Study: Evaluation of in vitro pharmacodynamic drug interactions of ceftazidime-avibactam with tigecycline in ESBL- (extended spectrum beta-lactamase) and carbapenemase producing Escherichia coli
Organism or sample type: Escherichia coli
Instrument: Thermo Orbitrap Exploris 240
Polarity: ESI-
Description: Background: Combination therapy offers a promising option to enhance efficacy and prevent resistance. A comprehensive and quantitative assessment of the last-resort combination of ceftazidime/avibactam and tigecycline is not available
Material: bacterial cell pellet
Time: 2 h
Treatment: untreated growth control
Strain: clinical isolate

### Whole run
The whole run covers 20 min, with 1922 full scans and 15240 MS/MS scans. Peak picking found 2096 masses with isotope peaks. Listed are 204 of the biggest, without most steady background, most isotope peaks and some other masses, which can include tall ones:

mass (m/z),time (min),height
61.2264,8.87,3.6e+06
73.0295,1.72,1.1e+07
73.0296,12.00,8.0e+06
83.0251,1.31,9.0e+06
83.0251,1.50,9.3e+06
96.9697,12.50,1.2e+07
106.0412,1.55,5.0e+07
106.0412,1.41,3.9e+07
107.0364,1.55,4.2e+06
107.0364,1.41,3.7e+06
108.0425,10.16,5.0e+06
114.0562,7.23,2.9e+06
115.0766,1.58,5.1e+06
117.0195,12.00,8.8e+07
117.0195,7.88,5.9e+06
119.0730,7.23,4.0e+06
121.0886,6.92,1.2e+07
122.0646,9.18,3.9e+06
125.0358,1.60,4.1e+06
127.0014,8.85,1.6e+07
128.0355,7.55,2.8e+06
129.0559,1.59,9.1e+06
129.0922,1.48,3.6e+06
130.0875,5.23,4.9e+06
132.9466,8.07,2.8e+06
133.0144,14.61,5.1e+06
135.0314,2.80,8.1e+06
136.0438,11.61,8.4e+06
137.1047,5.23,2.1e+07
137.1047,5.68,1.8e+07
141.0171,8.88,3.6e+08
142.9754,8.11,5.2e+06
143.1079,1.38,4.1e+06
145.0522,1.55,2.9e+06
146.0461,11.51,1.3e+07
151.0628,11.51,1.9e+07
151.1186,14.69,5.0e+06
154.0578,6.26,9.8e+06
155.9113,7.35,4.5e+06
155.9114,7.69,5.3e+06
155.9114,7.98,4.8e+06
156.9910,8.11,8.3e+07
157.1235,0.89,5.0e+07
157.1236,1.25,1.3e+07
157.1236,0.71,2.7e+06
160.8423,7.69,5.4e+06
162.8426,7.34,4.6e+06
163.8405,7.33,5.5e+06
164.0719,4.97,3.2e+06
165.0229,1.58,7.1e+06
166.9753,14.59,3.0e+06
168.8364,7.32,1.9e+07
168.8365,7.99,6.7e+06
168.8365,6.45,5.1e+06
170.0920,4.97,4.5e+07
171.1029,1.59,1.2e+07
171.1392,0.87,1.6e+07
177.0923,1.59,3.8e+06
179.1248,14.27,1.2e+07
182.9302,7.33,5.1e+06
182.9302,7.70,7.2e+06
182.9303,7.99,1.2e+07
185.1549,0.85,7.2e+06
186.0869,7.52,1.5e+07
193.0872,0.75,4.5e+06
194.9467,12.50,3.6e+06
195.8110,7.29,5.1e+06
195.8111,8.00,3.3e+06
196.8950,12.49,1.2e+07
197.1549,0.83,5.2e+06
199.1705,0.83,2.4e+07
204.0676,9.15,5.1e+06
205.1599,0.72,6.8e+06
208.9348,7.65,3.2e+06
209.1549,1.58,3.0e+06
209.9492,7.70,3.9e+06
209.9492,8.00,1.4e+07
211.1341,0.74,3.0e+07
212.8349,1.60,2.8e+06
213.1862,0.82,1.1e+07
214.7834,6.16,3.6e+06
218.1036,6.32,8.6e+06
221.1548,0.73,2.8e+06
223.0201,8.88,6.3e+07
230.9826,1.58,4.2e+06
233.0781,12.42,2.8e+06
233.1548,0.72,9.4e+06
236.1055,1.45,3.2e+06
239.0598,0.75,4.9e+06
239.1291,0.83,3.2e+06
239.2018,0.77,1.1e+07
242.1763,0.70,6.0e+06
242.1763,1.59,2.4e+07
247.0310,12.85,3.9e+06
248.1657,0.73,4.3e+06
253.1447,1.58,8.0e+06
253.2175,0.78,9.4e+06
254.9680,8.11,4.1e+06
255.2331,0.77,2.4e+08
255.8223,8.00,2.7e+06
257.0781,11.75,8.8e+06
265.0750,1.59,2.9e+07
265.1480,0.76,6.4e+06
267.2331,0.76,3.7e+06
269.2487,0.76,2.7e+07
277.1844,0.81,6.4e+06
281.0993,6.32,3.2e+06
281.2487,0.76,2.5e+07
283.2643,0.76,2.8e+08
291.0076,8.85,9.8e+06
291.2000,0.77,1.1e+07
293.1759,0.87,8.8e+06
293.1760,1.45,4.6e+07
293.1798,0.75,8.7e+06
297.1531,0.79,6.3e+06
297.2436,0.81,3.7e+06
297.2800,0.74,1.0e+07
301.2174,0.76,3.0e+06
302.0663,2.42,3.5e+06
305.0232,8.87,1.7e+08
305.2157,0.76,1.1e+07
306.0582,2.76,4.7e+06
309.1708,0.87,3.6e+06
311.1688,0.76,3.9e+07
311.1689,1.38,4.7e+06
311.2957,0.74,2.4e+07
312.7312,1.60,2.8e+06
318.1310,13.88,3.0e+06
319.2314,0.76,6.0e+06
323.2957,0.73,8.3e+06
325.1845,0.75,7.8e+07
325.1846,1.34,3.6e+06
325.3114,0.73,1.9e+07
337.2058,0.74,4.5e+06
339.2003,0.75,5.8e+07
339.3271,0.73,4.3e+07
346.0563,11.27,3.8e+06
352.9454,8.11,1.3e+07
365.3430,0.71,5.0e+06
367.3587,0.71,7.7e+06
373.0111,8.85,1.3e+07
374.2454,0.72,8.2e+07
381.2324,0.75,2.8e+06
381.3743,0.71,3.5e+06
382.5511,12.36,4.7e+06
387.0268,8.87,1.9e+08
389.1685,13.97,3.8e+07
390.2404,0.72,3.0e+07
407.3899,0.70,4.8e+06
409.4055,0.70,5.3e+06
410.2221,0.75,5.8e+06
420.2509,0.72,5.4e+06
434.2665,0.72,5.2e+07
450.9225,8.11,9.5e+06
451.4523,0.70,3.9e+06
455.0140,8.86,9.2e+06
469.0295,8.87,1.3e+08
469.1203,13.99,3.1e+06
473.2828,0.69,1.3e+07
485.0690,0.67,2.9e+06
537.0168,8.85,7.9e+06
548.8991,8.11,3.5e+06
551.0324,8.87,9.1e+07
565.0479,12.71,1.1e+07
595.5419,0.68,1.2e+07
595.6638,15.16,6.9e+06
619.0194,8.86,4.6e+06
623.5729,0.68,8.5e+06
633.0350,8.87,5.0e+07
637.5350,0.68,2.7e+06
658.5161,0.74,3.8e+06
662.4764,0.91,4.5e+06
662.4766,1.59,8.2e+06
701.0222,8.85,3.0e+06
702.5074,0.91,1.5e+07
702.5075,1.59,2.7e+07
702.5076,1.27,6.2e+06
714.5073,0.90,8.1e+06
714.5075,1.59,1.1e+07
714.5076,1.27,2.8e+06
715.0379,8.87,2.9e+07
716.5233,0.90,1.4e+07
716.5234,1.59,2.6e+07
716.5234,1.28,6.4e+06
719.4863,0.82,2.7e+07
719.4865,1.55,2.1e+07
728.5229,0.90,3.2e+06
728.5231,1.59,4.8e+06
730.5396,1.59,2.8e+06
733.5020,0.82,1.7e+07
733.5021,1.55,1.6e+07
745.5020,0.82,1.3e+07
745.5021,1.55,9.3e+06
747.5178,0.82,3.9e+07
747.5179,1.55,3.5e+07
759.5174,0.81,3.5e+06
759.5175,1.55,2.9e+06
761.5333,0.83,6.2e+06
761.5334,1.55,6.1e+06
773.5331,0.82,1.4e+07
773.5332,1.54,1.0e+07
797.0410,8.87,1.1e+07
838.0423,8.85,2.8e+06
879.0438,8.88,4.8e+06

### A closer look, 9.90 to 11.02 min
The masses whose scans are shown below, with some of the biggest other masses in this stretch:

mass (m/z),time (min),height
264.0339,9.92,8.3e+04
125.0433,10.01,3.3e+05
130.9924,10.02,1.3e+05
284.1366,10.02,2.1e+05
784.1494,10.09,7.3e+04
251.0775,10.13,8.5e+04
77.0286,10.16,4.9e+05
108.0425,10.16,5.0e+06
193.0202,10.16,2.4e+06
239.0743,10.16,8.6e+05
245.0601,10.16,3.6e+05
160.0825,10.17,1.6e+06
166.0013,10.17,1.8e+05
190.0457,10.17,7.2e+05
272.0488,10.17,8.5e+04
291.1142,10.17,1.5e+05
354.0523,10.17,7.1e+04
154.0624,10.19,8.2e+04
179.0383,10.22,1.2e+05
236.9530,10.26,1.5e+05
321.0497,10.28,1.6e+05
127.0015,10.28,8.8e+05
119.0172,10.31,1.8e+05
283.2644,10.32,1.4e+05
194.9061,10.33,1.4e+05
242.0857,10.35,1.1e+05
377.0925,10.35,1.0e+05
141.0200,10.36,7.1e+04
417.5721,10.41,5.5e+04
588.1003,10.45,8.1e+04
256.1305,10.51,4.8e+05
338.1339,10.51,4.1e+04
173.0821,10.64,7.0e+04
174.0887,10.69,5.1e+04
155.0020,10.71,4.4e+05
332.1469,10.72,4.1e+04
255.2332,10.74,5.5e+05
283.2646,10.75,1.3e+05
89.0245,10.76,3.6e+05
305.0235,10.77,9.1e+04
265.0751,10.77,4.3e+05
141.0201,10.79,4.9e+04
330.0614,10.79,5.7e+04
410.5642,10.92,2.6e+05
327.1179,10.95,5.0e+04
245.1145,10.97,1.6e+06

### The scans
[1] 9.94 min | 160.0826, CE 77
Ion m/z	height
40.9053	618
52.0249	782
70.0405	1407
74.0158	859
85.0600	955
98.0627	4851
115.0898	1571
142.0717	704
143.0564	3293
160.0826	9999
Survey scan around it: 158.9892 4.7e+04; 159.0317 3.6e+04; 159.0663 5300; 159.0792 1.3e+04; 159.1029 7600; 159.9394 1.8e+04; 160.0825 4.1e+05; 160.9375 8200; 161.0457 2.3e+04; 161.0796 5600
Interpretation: Neutral losses: NH3 to 143.0564, H2O to 142.0717.

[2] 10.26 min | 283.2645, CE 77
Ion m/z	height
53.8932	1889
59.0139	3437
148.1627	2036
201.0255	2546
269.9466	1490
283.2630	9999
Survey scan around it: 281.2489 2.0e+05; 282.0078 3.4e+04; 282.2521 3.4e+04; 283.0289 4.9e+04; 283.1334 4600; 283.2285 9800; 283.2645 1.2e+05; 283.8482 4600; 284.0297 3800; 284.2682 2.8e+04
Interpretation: Ion C18H35O2-, likely [M-H]- of C18H36O2; structure open.

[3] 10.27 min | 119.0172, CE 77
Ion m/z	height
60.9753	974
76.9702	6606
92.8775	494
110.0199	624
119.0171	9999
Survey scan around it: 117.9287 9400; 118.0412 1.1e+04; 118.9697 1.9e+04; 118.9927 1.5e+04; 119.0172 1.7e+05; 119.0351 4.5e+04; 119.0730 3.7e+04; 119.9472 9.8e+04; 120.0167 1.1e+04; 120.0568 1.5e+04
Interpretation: Best ion formula, uncertain: C4H7O2S-.
Peak formulas, by exact mass:
m/z 119.0171 C4H7O2S- precursor
m/z 76.9702 CHO2S-
m/z 60.9753 CHOS-

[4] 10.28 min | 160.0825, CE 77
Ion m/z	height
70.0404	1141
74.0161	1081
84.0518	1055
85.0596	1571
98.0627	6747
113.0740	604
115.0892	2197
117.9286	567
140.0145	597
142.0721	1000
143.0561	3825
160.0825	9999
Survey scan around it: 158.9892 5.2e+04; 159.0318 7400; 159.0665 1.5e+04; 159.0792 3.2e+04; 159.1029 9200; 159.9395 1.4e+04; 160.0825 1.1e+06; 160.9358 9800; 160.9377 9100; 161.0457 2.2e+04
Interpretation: Neutral losses: NH3 to 143.0561, H2O to 142.0721.

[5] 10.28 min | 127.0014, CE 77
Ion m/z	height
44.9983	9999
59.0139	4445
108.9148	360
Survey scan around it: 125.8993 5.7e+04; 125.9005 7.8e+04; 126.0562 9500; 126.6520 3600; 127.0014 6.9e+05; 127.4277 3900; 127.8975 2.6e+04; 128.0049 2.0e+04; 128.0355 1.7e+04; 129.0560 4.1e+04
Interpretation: Probably not a sample metabolite as such: salt cluster ion, C3H4O4Na-. This scan alone may not settle the call.

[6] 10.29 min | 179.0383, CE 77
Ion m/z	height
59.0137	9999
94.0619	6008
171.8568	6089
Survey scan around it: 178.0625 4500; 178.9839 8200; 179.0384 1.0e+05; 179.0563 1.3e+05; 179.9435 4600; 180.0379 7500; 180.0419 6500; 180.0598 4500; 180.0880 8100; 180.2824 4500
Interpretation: Ion C6H11O4S-, likely [M-H]- of C6H12O4S; structure open. The spectrum may be mixed.

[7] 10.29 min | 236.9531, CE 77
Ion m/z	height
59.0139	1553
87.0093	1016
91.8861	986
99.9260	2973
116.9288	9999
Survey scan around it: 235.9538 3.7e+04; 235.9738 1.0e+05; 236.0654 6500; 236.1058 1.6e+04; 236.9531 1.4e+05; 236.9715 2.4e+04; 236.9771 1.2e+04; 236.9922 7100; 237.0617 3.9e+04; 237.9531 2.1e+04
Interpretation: Likely inorganic or metal-containing ion. This scan alone may not settle the call.

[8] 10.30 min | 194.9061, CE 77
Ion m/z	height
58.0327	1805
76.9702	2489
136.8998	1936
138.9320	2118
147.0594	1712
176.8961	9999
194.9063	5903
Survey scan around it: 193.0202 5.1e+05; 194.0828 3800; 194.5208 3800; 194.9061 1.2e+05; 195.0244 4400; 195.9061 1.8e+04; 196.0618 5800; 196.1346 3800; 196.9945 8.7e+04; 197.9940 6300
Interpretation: Likely inorganic or metal-containing ion.

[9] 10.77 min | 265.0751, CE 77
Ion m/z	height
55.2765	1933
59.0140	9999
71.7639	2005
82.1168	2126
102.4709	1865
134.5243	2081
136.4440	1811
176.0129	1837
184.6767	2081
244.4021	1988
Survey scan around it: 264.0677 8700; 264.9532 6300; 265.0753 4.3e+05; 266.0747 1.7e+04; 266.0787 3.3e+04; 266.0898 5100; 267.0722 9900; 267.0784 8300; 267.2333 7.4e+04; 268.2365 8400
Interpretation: The ion is C10H17O6S-. This scan alone may not settle the call. Much of the strong signal is not assigned to this ion.

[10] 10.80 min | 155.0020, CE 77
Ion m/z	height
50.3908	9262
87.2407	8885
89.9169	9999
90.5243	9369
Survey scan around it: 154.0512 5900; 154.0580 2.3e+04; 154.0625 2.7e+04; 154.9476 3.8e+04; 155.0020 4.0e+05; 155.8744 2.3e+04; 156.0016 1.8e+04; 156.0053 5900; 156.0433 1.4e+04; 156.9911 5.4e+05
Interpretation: Best ion formula, uncertain: C3H7O5S-. This scan alone may not settle the call. Much of the strong signal is not assigned to this ion.

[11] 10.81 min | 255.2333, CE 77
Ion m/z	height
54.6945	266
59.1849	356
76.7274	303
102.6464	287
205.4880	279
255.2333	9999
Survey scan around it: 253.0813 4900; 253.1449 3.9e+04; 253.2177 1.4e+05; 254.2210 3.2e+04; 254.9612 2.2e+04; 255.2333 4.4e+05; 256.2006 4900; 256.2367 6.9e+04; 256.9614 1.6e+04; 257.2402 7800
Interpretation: The ion is C16H31O2-. This scan alone may not settle the call.

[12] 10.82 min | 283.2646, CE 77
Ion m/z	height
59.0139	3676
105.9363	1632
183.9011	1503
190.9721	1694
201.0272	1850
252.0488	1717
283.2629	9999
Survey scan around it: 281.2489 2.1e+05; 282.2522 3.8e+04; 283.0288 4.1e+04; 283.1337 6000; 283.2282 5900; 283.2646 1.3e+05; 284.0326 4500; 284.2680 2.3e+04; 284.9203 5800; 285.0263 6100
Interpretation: Ion C18H35O2-, likely [M-H]- of C18H36O2; structure open.

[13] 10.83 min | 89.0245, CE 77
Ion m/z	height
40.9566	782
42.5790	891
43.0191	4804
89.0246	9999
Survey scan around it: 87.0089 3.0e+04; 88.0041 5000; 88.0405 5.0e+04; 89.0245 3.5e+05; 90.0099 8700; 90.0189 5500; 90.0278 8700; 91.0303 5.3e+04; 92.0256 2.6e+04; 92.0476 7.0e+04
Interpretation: The ion is C3H5O3-. This scan alone may not settle the call.
Peak formulas, by exact mass:
m/z 89.0246 C3H5O3- precursor
m/z 43.0191 C2H3O-

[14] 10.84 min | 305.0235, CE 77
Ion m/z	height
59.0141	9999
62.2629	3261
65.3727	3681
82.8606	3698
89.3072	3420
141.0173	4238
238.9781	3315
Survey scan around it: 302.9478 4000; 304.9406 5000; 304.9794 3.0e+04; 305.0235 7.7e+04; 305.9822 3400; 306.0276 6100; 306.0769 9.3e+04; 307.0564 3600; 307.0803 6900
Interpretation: Probably not a sample metabolite as such: salt cluster ion, C8H12O8Na3-. This scan alone may not settle the call.

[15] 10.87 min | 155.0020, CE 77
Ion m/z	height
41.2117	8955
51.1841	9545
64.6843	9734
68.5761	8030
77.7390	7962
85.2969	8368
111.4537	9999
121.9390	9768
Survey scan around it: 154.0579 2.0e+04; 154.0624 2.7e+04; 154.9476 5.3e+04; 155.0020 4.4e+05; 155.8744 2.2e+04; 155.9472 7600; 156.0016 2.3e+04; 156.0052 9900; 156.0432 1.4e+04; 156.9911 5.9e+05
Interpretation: Best ion formula, uncertain: C3H7O5S-. This scan alone may not settle the call. Much of the strong signal is not assigned to this ion.

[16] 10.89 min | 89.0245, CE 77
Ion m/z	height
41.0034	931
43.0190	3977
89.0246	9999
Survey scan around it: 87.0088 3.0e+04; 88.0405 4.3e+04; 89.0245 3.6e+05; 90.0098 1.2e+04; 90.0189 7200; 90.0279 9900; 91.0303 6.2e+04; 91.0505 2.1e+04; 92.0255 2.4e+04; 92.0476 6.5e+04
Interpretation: The ion is C3H5O3-.
Peak formulas, by exact mass:
m/z 89.0246 C3H5O3- precursor
m/z 43.0190 C2H3O-
m/z 41.0034 C2HO-

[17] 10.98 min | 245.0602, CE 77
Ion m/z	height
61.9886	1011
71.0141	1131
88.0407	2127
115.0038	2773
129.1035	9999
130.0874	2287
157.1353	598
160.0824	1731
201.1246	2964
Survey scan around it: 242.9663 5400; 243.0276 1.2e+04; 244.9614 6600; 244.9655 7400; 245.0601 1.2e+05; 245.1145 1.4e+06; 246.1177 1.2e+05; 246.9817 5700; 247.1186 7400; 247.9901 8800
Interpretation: Formula candidates: C9H13N2O4S- 0.85. If C9H13N2O4S-: peaks explained: 130.0874 C6H12NO2-, 129.1035 C6H13N2O-, 115.0038 C4H3O4-, 88.0407 C3H6NO2-, 71.0141 C3H3O2-. The spectrum may be mixed.

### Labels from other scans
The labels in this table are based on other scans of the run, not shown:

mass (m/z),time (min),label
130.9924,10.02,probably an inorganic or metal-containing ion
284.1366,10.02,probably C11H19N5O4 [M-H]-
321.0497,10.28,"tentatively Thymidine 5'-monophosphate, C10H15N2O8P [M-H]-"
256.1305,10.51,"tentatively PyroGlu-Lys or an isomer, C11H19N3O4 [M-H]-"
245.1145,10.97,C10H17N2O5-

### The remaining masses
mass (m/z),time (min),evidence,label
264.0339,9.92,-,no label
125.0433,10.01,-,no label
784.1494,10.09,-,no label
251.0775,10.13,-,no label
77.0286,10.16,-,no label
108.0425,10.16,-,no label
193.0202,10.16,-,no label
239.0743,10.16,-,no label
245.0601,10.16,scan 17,no label
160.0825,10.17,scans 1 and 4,no label
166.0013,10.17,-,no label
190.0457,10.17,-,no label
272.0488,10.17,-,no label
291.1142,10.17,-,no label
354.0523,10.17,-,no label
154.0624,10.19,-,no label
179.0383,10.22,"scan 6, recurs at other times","probably C6H12O4S [M-H]- (the spectrum may be mixed) (perhaps background, or a peak's tail)"
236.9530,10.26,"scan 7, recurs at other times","probably an inorganic or metal-containing ion (perhaps background, or a peak's tail)"
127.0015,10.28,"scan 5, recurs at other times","probably a salt cluster ion (perhaps background, or a peak's tail)"
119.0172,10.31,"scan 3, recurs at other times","tentatively C4H7O2S- (perhaps background, or a peak's tail)"
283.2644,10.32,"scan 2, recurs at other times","probably C18H36O2 [M-H]- (perhaps background, or a peak's tail)"
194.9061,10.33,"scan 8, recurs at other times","probably an inorganic or metal-containing ion (perhaps background, or a peak's tail)"
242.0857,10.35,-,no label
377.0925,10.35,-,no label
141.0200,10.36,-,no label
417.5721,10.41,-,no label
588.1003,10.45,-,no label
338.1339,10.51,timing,probably [M-H+CH3COONa]- of the molecule that gives 256.1305 (tentatively PyroGlu-Lys or an isomer)
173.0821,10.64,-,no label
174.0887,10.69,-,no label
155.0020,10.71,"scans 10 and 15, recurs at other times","tentatively C3H7O5S- (the spectrum may be mixed) (perhaps background, or a peak's tail)"
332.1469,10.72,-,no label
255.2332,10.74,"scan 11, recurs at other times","probably C16H31O2- (perhaps background, or a peak's tail)"
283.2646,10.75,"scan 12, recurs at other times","probably C18H36O2 [M-H]- (perhaps background, or a peak's tail)"
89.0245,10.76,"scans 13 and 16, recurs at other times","probably C3H5O3- (perhaps background, or a peak's tail)"
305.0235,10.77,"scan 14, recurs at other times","probably a salt cluster ion (perhaps background, or a peak's tail)"
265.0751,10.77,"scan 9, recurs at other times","probably C10H17O6S- (the spectrum may be mixed) (perhaps background, or a peak's tail)"
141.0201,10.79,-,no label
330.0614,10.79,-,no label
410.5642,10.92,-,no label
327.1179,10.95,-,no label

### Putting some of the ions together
- At 10.51 min, 2 masses probably come from one molecule, tentatively PyroGlu-Lys or an isomer (C11H19N3O4): 256.1305 [M-H]- and 338.1339 [M-H+CH3COONa]-.